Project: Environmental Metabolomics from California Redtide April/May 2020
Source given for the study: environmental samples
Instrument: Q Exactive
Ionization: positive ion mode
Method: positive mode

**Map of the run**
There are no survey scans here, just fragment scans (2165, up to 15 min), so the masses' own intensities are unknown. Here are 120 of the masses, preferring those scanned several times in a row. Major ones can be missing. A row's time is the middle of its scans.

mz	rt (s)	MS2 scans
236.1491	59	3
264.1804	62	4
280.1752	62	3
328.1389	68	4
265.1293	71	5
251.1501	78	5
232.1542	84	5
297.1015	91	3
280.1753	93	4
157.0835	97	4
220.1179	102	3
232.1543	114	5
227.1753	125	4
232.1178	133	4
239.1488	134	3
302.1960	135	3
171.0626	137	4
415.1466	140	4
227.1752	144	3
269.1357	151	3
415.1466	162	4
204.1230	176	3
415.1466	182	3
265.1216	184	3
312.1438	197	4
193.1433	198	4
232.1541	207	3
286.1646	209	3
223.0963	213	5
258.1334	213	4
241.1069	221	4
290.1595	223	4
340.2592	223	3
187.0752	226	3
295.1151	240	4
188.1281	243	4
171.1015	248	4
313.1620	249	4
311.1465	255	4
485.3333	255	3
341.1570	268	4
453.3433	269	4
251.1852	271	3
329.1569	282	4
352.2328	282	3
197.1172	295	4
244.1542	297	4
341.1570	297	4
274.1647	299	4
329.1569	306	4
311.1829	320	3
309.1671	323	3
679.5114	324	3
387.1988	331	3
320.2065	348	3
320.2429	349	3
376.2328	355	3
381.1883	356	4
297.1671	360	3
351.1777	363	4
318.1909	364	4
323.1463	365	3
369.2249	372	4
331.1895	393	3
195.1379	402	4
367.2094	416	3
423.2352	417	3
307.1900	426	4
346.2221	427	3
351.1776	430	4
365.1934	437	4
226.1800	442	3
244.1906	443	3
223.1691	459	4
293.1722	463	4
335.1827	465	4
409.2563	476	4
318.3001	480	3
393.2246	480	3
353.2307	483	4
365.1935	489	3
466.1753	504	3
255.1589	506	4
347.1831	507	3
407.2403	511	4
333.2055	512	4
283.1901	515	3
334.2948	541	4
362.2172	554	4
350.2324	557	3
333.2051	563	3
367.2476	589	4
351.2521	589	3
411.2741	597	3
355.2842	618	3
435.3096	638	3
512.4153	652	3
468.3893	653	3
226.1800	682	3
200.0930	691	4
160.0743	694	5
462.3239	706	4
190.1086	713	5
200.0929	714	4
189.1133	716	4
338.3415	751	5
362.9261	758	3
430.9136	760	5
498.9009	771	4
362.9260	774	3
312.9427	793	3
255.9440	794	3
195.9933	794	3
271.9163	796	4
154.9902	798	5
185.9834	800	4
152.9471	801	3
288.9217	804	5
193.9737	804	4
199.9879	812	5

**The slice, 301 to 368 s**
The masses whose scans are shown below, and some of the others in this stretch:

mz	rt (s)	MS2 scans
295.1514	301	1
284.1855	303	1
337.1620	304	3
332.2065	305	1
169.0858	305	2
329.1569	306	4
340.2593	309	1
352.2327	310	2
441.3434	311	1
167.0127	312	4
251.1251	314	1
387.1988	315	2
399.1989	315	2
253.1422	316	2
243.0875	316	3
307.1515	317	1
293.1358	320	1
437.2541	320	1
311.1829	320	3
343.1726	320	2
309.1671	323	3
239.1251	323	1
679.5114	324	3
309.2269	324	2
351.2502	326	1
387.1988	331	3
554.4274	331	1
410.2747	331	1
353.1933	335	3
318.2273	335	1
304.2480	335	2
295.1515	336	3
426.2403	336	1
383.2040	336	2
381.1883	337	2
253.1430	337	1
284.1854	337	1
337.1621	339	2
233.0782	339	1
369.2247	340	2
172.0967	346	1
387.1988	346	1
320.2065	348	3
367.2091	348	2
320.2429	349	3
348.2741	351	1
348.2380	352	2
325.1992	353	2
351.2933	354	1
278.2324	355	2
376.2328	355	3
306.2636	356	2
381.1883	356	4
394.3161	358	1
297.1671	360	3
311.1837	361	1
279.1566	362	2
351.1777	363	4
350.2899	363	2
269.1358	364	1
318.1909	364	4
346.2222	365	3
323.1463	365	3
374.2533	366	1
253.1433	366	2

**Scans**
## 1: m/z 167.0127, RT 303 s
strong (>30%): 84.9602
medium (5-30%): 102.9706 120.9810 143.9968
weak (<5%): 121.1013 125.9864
Reads as inorganic or metal-containing ion.

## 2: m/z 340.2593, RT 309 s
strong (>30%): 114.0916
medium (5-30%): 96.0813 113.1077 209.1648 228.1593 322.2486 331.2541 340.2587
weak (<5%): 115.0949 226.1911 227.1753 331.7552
C18H34N3O3+; most likely C18H33N3O3 as [M+H]+. No structure assigned.
Possible structures for C18H33N3O3 [M+H]+ (probability):
  O=C1CCCCCNC(=O)CCCCCNC(=O)CCCCCN1 (0.25)
  none of these (0.75)
Assigned peaks:
  340.2587 C18H34N3O3+ precursor
  228.1593 C12H22NO3+
  226.1911 C12H24N3O+
  209.1648 C12H21N2O+
  114.0916 C6H12NO+
  113.1077 C6H13N2+
  96.0813 C6H10N+

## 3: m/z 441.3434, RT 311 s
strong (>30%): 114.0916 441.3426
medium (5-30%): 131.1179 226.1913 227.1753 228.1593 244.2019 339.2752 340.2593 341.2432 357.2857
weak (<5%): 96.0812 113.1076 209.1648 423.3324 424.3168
Tentative composition C23H45N4O4+.
Assigned peaks:
  441.3426 C23H45N4O4+ precursor
  244.2019 C12H26N3O2+
  228.1593 C12H22NO3+
  227.1753 C12H23N2O2+
  226.1913 C12H24N3O+
  209.1648 C12H21N2O+
  131.1179 C6H15N2O+
  114.0916 C6H12NO+
  113.1076 C6H13N2+

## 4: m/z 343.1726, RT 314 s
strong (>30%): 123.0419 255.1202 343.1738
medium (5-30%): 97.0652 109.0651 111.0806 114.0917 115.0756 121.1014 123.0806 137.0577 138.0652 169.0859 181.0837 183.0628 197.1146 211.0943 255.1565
Tentative composition C15H28NaO7+.
Assigned peaks:
  343.1738 C15H28NaO7+ precursor
  255.1565 C12H24NaO4+ (loss of C3H4O3)
  255.1202 C11H20NaO5+ (loss of C4H8O2)
  211.0943 C9H16NaO4+
  197.1146 C9H18NaO3+
  183.0628 C7H12NaO4+
  181.0837 C8H14NaO3+
  169.0859 C9H13O3+
  137.0577 C6H10NaO2+
  123.0419 C5H8NaO2+
  115.0756 C6H11O2+
  111.0806 C7H11O+
  109.0651 C7H9O+
  97.0652 C6H9O+

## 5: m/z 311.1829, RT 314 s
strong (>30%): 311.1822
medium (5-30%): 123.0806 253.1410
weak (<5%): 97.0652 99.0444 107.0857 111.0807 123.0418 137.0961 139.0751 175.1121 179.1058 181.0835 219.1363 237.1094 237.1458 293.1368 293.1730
Losses from the precursor: H2O to 293.1730. Small ions: 111.0807 C7H11O+, 107.0857 C8H11+, 99.0444 C5H7O2+, 97.0652 C6H9O+. Tentative formulas, best first: C15H28NaO5+, score 0.09. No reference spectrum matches.

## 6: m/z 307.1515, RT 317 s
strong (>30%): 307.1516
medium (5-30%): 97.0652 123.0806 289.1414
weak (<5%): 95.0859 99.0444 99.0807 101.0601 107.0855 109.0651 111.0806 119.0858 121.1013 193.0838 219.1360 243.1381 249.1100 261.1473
C15H24NaO5+; most likely C15H24O5 as [M+Na]+. No structure assigned.
Possible structures for C15H24O5 [M+Na]+ (probability):
  Dihydroartemisinin, CC1CCC2C(C)C(O)OC3OC4(C)CCC1C32OO4 (0.16)
  CC(C=O)C1CCC(C)C2CCC(C)(O)OOC12C=O (0.13)
  CC1C(O)OC2OC3(C)CCC4(C)CCCC1C24OO3 (0.03)
  none of these (0.68)
Assigned peaks:
  307.1516 C15H24NaO5+ precursor
  289.1414 C15H22NaO4+ (loss of H2O)
  261.1473 C14H22NaO3+ (loss of CH2O2)
  249.1100 C12H18NaO4+ (loss of C3H6O)
  219.1360 C12H20NaO2+ (loss of C3H4O3)
  193.0838 C9H14NaO3+
  119.0858 C9H11+
  111.0806 C7H11O+
  109.0651 C7H9O+
  107.0855 C8H11+
  101.0601 C5H9O2+
  99.0807 C6H11O+
  99.0444 C5H7O2+
  97.0652 C6H9O+
  95.0859 C7H11+

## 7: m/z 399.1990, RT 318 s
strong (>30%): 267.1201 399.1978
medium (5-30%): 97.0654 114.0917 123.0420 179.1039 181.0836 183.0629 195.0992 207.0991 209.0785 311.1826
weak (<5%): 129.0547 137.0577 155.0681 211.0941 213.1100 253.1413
C18H32NaO8+; most likely C18H32O8 as [M+Na]+. No structure assigned.
Assigned peaks:
  399.1978 C18H32NaO8+ precursor
  267.1201 C12H20NaO5+
  253.1413 C12H22NaO4+
  213.1100 C9H18NaO4+
  211.0941 C9H16NaO4+
  209.0785 C9H14NaO4+
  207.0991 C10H16NaO3+
  195.0992 C9H16NaO3+
  183.0629 C7H12NaO4+
  181.0836 C8H14NaO3+
  179.1039 C9H16NaO2+
  155.0681 C6H12NaO3+
  137.0577 C6H10NaO2+
  129.0547 C6H9O3+
  123.0420 C5H8NaO2+
  97.0654 C6H9O+

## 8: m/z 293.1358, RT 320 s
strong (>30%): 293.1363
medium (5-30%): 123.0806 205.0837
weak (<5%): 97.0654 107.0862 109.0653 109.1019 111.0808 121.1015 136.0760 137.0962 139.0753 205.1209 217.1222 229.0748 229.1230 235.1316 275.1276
C14H22NaO5+; most likely C14H22O5 as [M+Na]+. No structure assigned.
Assigned peaks:
  293.1363 C14H22NaO5+ precursor
  235.1316 C12H20NaO3+ (loss of C2H2O2)
  217.1222 C14H17O2+
  205.1209 C11H18NaO2+ (loss of C3H4O3)
  205.0837 C10H14NaO3+ (loss of C4H8O2)
  139.0753 C8H11O2+
  111.0808 C7H11O+
  109.1019 C8H13+
  109.0653 C7H9O+
  107.0862 C8H11+
  97.0654 C6H9O+

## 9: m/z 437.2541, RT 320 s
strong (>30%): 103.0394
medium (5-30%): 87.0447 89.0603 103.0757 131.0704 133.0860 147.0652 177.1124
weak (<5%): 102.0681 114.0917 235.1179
Small ions: 133.0860 C6H13O3+, 131.0704 C6H11O3+, 103.0757 C5H11O2+, 103.0394 C4H7O3+, 89.0603 C4H9O2+, 87.0447 C4H7O2+. Possible markers: 133.0860 (polyethylene glycol unit), 89.0603 (polyethylene glycol unit). Tentative formulas, best first: C24H37O7+, score 0.37. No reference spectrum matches.

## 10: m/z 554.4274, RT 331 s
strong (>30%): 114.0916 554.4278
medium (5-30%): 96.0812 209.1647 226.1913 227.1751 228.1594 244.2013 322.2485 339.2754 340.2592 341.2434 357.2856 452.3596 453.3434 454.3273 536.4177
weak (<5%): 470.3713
C29H56N5O5+; most likely C29H55N5O5 as [M+H]+. No structure assigned.
Assigned peaks:
  554.4278 C29H56N5O5+ precursor
  536.4177 C29H54N5O4+ (loss of H2O)
  470.3713 C24H48N5O4+ (loss of C5H8O)
  454.3273 C24H44N3O5+
  453.3434 C24H45N4O4+
  452.3596 C24H46N5O3+
  339.2754 C18H35N4O2+
  228.1594 C12H22NO3+
  226.1913 C12H24N3O+
  209.1647 C12H21N2O+
  114.0916 C6H12NO+
  96.0812 C6H10N+

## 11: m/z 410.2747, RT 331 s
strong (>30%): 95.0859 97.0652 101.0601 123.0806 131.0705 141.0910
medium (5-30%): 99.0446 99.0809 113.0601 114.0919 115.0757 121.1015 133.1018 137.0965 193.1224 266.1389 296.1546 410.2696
C19H40NO8+; most likely C19H36O8 as [M+NH4]+. No structure assigned.
Assigned peaks:
  193.1224 C12H17O2+
  141.0910 C8H13O2+
  133.1018 C10H13+
  131.0705 C6H11O3+
  115.0757 C6H11O2+
  113.0601 C6H9O2+
  101.0601 C5H9O2+
  99.0809 C6H11O+
  99.0446 C5H7O2+
  97.0652 C6H9O+
  95.0859 C7H11+

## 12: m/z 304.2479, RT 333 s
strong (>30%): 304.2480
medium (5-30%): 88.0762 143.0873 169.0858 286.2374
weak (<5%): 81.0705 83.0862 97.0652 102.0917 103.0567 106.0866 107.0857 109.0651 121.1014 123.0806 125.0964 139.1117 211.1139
Tentative composition C16H34NO4+.

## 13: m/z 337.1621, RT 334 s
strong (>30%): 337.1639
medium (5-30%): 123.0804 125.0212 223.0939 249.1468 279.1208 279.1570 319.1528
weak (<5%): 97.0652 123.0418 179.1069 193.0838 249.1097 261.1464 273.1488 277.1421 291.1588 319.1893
C16H26NaO6+; most likely C16H26O6 as [M+Na]+. No structure assigned.
Assigned peaks:
  337.1639 C16H26NaO6+ precursor
  319.1528 C16H24NaO5+ (loss of H2O)
  279.1570 C14H24NaO4+ (loss of C2H2O2)
  279.1208 C13H20NaO5+ (loss of C3H6O)
  277.1421 C14H22NaO4+ (loss of C2H4O2)
  261.1464 C14H22NaO3+ (loss of C2H4O3)
  249.1468 C13H22NaO3+ (loss of C3H4O3)
  249.1097 C12H18NaO4+ (loss of C4H8O2)
  223.0939 C10H16NaO4+
  193.0838 C9H14NaO3+
  179.1069 C11H15O2+
  125.0212 C4H6NaO3+
  123.0418 C5H8NaO2+
  97.0652 C6H9O+

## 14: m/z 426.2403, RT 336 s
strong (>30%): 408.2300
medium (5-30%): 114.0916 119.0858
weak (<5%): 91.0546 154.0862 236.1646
Tentative composition C23H37ClNO4+.
Possible structures for C23H36ClNO4 [M+H]+ (probability):
  CC(=CCC1CCCC2(CCCC2C(C)C=CC(O)C=C(Cl)CCO)N1)C(=O)O (0.13)
  none of these (0.87)
Assigned peaks:
  408.2300 C23H35ClNO3+ (loss of H2O)
  154.0862 C8H12NO2+
  119.0858 C9H11+
  114.0916 C6H12NO+

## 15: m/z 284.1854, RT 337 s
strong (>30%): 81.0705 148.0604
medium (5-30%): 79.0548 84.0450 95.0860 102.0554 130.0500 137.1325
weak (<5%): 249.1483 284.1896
N-geranyl-L-glutamic acid, C15H26NO4, [M]+, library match (level 2). SMILES C(C=C(C)C)CC(C)=CC[NH2+]C(CCC(=O)O)C(=O)O. Belongs to Organic acids and derivatives / Carboxylic acids and derivatives.
Assigned peaks:
  284.1896 C15H26NO4+ precursor
  148.0604 C5H10NO4+
  137.1325 C10H17+
  130.0500 C5H8NO3+
  102.0554 C4H8NO2+
  95.0860 C7H11+
  84.0450 C4H6NO+
  81.0705 C6H9+
  79.0548 C6H7+

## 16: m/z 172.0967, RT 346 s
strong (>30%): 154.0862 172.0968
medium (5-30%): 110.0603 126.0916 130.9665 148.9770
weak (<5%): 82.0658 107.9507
C8H14NO3+; most likely C8H13NO3 as [M+H]+. No structure assigned.
Assigned peaks:
  172.0968 C8H14NO3+ precursor
  154.0862 C8H12NO2+ (loss of H2O)
  126.0916 C7H12NO+ (loss of CH2O2)
  110.0603 C6H8NO+ (loss of C2H6O2)

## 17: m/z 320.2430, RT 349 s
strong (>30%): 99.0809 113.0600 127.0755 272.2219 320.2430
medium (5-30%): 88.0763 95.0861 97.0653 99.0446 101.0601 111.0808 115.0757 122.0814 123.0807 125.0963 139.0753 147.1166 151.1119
Composition C16H34NO5+; not identified further.
Assigned peaks:
  320.2430 C16H34NO5+ precursor
  272.2219 C15H30NO3+ (loss of CH4O2)
  151.1119 C10H15O+
  147.1166 C11H15+
  139.0753 C8H11O2+
  127.0755 C7H11O2+
  125.0963 C8H13O+
  115.0757 C6H11O2+
  113.0600 C6H9O2+
  111.0808 C7H11O+
  101.0601 C5H9O2+
  99.0809 C6H11O+
  99.0446 C5H7O2+
  97.0653 C6H9O+
  95.0861 C7H11+

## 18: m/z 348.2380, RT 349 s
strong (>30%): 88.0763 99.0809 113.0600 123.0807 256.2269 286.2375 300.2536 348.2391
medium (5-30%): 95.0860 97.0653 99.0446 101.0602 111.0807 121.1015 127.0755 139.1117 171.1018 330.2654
Composition C17H34NO6+; not identified further.
Assigned peaks:
  348.2391 C17H34NO6+ precursor
  286.2375 C16H32NO3+ (loss of CH2O3)
  256.2269 C15H30NO2+ (loss of C2H4O4)
  171.1018 C9H15O3+
  139.1117 C9H15O+
  127.0755 C7H11O2+
  113.0600 C6H9O2+
  111.0807 C7H11O+
  101.0602 C5H9O2+
  99.0809 C6H11O+
  99.0446 C5H7O2+
  97.0653 C6H9O+
  95.0860 C7H11+

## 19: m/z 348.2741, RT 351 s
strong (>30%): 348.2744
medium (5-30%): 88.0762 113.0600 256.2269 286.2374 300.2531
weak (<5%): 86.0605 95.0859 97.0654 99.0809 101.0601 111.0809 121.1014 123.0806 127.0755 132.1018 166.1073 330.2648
Tentative composition C18H38NO5+.
Assigned peaks:
  348.2744 C18H38NO5+ precursor
  330.2648 C18H36NO4+ (loss of H2O)
  256.2269 C15H30NO2+ (loss of C3H8O3)
  166.1073 C6H16NO4+
  132.1018 C6H14NO2+
  127.0755 C7H11O2+
  113.0600 C6H9O2+
  111.0809 C7H11O+
  101.0601 C5H9O2+
  99.0809 C6H11O+
  97.0654 C6H9O+
  95.0859 C7H11+
  88.0762 C4H10NO+
  86.0605 C4H8NO+

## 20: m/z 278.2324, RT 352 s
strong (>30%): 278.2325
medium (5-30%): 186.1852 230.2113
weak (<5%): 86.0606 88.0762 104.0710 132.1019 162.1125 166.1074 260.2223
C14H32NO4+; most likely C14H31NO4 as [M+H]+. No structure assigned. Likely class: Organonitrogen compounds.
Possible structures for C14H31NO4 [M+H]+ (probability):
  CCCCCCCC[N+]([O-])(CCO)CCOCCO (in silico) (0.18)
  3-[2,3-dihydroxypropyl(octyl)amino]propane-1,2-diol, CCCCCCCCN(CC(O)CO)CC(O)CO (0.04)
  none of these (0.78)
Assigned peaks:
  278.2325 C14H32NO4+ precursor
  260.2223 C14H30NO3+ (loss of H2O)
  230.2113 C13H28NO2+ (loss of CH4O2)
  186.1852 C11H24NO+ (loss of C3H8O3)
  166.1074 C6H16NO4+
  132.1019 C6H14NO2+
  104.0710 C4H10NO2+
  88.0762 C4H10NO+
  86.0606 C4H8NO+

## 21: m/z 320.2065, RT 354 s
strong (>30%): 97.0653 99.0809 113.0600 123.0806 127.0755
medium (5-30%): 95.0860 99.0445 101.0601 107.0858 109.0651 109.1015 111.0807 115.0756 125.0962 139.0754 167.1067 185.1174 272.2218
Composition C15H30NO6+; not identified further.
Assigned peaks:
  185.1174 C10H17O3+
  167.1067 C10H15O2+
  139.0754 C8H11O2+
  127.0755 C7H11O2+
  125.0962 C8H13O+
  115.0756 C6H11O2+
  113.0600 C6H9O2+
  111.0807 C7H11O+
  109.1015 C8H13+
  109.0651 C7H9O+
  107.0858 C8H11+
  101.0601 C5H9O2+
  99.0809 C6H11O+
  99.0445 C5H7O2+
  97.0653 C6H9O+
  95.0860 C7H11+

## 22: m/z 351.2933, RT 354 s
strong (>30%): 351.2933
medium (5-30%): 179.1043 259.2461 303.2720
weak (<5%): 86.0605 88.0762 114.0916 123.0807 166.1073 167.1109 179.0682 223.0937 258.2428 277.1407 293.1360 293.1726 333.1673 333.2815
Small ions: 114.0916 C6H12NO+, 88.0762 C4H10NO+, 86.0605 C4H8NO+. No confident formula. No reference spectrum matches.

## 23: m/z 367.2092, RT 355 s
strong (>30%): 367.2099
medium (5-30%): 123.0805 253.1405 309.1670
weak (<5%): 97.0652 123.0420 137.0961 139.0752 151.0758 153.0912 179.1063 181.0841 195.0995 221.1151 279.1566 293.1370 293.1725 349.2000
Tentative composition C18H32NaO6+.
Assigned peaks:
  367.2099 C18H32NaO6+ precursor
  349.2000 C18H30NaO5+ (loss of H2O)
  293.1725 C15H26NaO4+ (loss of C3H6O2)
  293.1370 C14H22NaO5+ (loss of C4H10O)
  279.1566 C14H24NaO4+ (loss of C4H8O2)
  221.1151 C11H18NaO3+
  195.0995 C9H16NaO3+
  181.0841 C8H14NaO3+
  179.1063 C11H15O2+
  153.0912 C9H13O2+
  151.0758 C9H11O2+
  139.0752 C8H11O2+
  123.0420 C5H8NaO2+
  97.0652 C6H9O+

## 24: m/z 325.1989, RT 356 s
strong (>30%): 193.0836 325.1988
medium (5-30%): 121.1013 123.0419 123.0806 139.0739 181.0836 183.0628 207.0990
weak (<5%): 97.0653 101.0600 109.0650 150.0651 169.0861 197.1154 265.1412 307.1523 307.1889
C16H30NaO5+; most likely C16H30O5 as [M+Na]+. No structure assigned. This ion alone may not settle the call.
Assigned peaks:
  325.1988 C16H30NaO5+ precursor
  307.1889 C16H28NaO4+ (loss of H2O)
  265.1412 C13H22NaO4+ (loss of C3H8O)
  207.0990 C10H16NaO3+
  197.1154 C9H18NaO3+
  193.0836 C9H14NaO3+
  183.0628 C7H12NaO4+
  181.0836 C8H14NaO3+
  169.0861 C9H13O3+
  139.0739 C6H12NaO2+
  123.0419 C5H8NaO2+
  109.0650 C7H9O+
  101.0600 C5H9O2+
  97.0653 C6H9O+

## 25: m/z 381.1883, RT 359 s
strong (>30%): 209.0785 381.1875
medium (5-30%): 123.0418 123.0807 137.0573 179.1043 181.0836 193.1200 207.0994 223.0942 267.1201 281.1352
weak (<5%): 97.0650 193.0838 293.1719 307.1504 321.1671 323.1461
C18H30NaO7+; most likely C18H30O7 as [M+Na]+. No structure assigned.
Assigned peaks:
  381.1875 C18H30NaO7+ precursor
  267.1201 C12H20NaO5+
  223.0942 C10H16NaO4+
  209.0785 C9H14NaO4+
  207.0994 C10H16NaO3+
  193.1200 C10H18NaO2+
  193.0838 C9H14NaO3+
  181.0836 C8H14NaO3+
  179.1043 C9H16NaO2+
  137.0573 C6H10NaO2+
  123.0418 C5H8NaO2+
  97.0650 C6H9O+

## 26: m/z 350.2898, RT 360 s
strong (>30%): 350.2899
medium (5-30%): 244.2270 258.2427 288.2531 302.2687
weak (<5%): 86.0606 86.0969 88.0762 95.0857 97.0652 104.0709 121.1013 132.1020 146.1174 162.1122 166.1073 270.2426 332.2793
Composition C18H40NO5+; not identified further.
Assigned peaks:
  350.2899 C18H40NO5+ precursor
  270.2426 C16H32NO2+
  258.2427 C15H32NO2+ (loss of C3H8O3)
  244.2270 C14H30NO2+
  166.1073 C6H16NO4+
  162.1122 C7H16NO3+
  146.1174 C7H16NO2+
  132.1020 C6H14NO2+
  104.0709 C4H10NO2+
  97.0652 C6H9O+
  95.0857 C7H11+
  88.0762 C4H10NO+
  86.0606 C4H8NO+

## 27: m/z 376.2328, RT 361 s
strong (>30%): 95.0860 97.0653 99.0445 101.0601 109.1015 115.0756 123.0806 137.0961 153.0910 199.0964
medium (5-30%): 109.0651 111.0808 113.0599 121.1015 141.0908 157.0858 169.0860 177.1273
Elutes with scan 25, and the two masses fit one molecule, C18H30O7, as [M+Na]+ there and [M+NH4]+ here. The ion is then C18H34NO7+.
Assigned peaks:
  199.0964 C10H15O4+
  177.1273 C12H17O+
  169.0860 C9H13O3+
  157.0858 C8H13O3+
  153.0910 C9H13O2+
  141.0908 C8H13O2+
  115.0756 C6H11O2+
  113.0599 C6H9O2+
  111.0808 C7H11O+
  109.1015 C8H13+
  109.0651 C7H9O+
  101.0601 C5H9O2+
  99.0445 C5H7O2+
  97.0653 C6H9O+
  95.0860 C7H11+

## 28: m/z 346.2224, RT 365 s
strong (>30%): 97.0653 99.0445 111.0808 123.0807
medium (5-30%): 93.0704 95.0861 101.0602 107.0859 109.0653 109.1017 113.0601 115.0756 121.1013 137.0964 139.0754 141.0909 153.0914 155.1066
Composition C17H32NO6+; not identified further.
Assigned peaks:
  155.1066 C9H15O2+
  153.0914 C9H13O2+
  141.0909 C8H13O2+
  139.0754 C8H11O2+
  115.0756 C6H11O2+
  113.0601 C6H9O2+
  111.0808 C7H11O+
  109.1017 C8H13+
  109.0653 C7H9O+
  107.0859 C8H11+
  101.0602 C5H9O2+
  99.0445 C5H7O2+
  97.0653 C6H9O+
  95.0861 C7H11+
  93.0704 C7H9+

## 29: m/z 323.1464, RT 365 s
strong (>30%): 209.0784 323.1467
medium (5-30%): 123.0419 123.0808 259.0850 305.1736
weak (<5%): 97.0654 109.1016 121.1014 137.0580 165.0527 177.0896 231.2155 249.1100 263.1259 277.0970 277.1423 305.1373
C15H24NaO6+; most likely C15H24O6 as [M+Na]+. No structure assigned.
Assigned peaks:
  323.1467 C15H24NaO6+ precursor
  305.1373 C15H22NaO5+ (loss of H2O)
  277.1423 C14H22NaO4+ (loss of CH2O2)
  263.1259 C13H20NaO4+ (loss of C2H4O2)
  249.1100 C12H18NaO4+ (loss of C3H6O2)
  209.0784 C9H14NaO4+
  177.0896 C9H14NaO2+
  165.0527 C7H10NaO3+
  137.0580 C6H10NaO2+
  123.0419 C5H8NaO2+
  109.1016 C8H13+
  97.0654 C6H9O+

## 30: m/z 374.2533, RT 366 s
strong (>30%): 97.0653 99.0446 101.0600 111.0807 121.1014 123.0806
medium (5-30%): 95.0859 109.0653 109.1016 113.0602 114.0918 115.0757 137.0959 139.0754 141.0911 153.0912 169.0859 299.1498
Composition C19H36NO6+; not identified further.
Assigned peaks:
  169.0859 C9H13O3+
  153.0912 C9H13O2+
  141.0911 C8H13O2+
  139.0754 C8H11O2+
  115.0757 C6H11O2+
  113.0602 C6H9O2+
  111.0807 C7H11O+
  109.1016 C8H13+
  109.0653 C7H9O+
  101.0600 C5H9O2+
  99.0446 C5H7O2+
  97.0653 C6H9O+
  95.0859 C7H11+

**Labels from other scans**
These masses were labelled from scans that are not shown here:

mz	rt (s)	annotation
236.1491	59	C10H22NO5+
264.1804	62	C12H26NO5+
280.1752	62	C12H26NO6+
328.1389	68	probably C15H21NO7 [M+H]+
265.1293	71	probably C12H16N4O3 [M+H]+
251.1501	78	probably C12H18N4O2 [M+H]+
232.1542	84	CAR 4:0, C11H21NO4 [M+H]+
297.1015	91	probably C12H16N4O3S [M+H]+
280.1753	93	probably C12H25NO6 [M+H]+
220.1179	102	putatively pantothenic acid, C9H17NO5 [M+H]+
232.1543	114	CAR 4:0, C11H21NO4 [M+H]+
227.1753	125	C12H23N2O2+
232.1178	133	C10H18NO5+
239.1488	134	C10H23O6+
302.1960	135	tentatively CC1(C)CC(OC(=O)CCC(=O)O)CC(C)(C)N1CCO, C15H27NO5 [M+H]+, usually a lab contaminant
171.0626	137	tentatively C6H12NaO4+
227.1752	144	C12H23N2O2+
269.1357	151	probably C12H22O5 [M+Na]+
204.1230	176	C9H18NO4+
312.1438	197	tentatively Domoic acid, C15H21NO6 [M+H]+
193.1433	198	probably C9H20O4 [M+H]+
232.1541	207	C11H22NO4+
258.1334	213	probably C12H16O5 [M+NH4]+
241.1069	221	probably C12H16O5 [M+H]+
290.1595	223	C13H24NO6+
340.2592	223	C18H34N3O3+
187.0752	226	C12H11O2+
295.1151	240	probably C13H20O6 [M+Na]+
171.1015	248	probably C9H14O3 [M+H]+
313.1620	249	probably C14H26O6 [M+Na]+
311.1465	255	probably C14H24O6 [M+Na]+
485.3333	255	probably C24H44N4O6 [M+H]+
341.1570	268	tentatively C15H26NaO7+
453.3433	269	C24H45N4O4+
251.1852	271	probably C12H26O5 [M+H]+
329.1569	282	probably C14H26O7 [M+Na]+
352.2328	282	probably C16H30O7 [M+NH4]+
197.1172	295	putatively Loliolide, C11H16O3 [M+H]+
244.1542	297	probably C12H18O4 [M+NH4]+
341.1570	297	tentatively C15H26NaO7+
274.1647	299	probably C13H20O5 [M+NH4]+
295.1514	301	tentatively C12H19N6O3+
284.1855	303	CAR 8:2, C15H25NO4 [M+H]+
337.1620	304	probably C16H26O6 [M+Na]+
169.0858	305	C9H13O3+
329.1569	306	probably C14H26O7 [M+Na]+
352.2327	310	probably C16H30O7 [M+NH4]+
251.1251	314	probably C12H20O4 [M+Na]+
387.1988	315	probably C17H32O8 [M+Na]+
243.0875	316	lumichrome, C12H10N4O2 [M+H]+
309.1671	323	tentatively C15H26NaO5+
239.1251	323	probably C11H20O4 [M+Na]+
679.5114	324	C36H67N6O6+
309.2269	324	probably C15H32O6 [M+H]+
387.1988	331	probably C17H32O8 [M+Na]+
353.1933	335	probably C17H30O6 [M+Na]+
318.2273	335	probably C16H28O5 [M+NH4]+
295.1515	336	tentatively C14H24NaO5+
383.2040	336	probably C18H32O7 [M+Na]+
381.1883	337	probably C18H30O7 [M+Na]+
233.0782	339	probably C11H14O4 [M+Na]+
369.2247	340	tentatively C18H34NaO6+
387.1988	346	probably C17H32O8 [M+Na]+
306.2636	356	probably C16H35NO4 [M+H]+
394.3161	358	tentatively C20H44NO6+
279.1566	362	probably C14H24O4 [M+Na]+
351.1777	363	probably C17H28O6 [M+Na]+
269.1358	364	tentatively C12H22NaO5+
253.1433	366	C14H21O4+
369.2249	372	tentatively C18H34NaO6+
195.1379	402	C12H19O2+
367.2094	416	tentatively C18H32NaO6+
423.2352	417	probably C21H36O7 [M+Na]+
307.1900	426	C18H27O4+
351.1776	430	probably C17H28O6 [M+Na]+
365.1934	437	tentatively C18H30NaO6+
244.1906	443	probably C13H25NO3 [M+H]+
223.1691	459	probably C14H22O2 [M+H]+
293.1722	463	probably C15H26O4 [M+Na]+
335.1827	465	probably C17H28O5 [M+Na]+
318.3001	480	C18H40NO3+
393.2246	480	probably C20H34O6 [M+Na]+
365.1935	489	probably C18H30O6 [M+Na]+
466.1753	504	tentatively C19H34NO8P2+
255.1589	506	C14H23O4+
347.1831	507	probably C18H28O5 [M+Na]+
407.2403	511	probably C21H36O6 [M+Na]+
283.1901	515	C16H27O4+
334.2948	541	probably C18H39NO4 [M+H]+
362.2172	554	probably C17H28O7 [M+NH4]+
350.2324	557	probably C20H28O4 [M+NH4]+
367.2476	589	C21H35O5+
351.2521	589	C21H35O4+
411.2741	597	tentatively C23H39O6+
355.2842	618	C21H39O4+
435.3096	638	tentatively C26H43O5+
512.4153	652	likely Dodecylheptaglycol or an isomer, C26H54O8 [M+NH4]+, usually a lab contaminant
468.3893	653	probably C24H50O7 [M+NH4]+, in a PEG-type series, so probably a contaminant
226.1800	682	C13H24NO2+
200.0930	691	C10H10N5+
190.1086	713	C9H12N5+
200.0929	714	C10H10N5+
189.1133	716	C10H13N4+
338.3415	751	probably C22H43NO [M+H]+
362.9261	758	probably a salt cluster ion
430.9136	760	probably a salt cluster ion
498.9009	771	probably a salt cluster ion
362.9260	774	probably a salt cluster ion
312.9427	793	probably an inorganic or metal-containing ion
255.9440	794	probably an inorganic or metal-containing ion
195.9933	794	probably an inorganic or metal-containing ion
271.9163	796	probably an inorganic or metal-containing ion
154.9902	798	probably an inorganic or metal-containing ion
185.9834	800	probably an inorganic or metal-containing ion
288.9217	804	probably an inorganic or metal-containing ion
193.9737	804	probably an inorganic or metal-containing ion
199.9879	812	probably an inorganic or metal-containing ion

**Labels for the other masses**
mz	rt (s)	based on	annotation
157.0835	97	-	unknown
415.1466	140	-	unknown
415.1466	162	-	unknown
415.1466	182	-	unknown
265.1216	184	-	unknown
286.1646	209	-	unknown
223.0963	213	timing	probably [M+H-H2O]+ of the molecule that gives 258.1334 (C12H16O5)
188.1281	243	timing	probably [M+NH4]+ of the molecule that gives 171.1015 (C9H14O3)
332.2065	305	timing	probably [M+NH4]+ of the molecule that gives 337.1620 (C16H26O6)
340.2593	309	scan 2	probably C18H33N3O3 [M+H]+
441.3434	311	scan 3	tentatively C23H45N4O4+
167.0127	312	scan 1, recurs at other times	probably an inorganic or metal-containing ion (perhaps background, or a peak's tail)
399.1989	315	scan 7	probably C18H32O8 [M+Na]+
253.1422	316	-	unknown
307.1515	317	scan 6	probably C15H24O5 [M+Na]+
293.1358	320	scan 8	probably C14H22O5 [M+Na]+
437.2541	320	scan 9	unknown
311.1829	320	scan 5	unknown
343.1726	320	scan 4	tentatively C15H28NaO7+
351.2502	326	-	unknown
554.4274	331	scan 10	probably C29H55N5O5 [M+H]+
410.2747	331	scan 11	probably C19H36O8 [M+NH4]+
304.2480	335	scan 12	tentatively C16H34NO4+
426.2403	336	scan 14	tentatively C23H37ClNO4+
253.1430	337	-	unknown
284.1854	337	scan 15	putatively N-geranyl-L-glutamic acid, C15H26NO4 [M]+
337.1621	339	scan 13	probably C16H26O6 [M+Na]+
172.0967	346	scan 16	probably C8H13NO3 [M+H]+
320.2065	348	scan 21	C15H30NO6+
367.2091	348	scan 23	tentatively C18H32NaO6+
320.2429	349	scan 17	C16H34NO5+
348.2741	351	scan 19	tentatively C18H38NO5+
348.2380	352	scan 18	C17H34NO6+
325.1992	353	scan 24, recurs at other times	probably C16H30O5 [M+Na]+ (perhaps background, or a peak's tail)
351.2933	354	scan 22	unknown
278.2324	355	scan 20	probably C14H31NO4 [M+H]+
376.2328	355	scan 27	probably C18H30O7 [M+NH4]+
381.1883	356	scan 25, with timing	probably [M+Na]+ of the molecule that gives 376.2328 (C18H30O7)
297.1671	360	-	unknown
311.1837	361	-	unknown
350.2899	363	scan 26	C18H40NO5+
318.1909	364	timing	probably [M+NH4]+ of the molecule that gives 323.1463 (C15H24O6)
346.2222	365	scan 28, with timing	probably [M+NH4]+ of the molecule that gives 351.1777 (C17H28O6)
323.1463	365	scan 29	probably C15H24O6 [M+Na]+
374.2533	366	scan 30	C19H36NO6+
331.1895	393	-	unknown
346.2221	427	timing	probably [M+NH4]+ of the molecule that gives 351.1776 (C17H28O6)
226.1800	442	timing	probably [M+H-H2O]+ of the molecule that gives 244.1906 (C13H25NO3)
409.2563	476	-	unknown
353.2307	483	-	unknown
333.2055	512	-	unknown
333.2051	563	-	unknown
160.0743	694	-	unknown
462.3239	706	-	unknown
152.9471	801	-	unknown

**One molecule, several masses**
- At 213 s, 2 masses probably come from one molecule, C12H16O5: 258.1334 [M+NH4]+ and 223.0963 [M+H-H2O]+.
- At 248 s, 2 masses probably come from one molecule, C9H14O3: 171.1015 [M+H]+ and 188.1281 [M+NH4]+.
- At 304 s, 2 masses probably come from one molecule, C16H26O6: 337.1620 [M+Na]+ and 332.2065 [M+NH4]+.
- At 355 s, 2 masses probably come from one molecule, C18H30O7: 376.2328 [M+NH4]+ and 381.1883 [M+Na]+.
- At 363 s, 2 masses probably come from one molecule, C17H28O6: 351.1777 [M+Na]+ and 346.2222 [M+NH4]+.
- At 365 s, 2 masses probably come from one molecule, C15H24O6: 323.1463 [M+Na]+ and 318.1909 [M+NH4]+.
- At 430 s, 2 masses probably come from one molecule, C17H28O6: 351.1776 [M+Na]+ and 346.2221 [M+NH4]+.
- At 443 s, 2 masses probably come from one molecule, C13H25NO3: 244.1906 [M+H]+ and 226.1800 [M+H-H2O]+.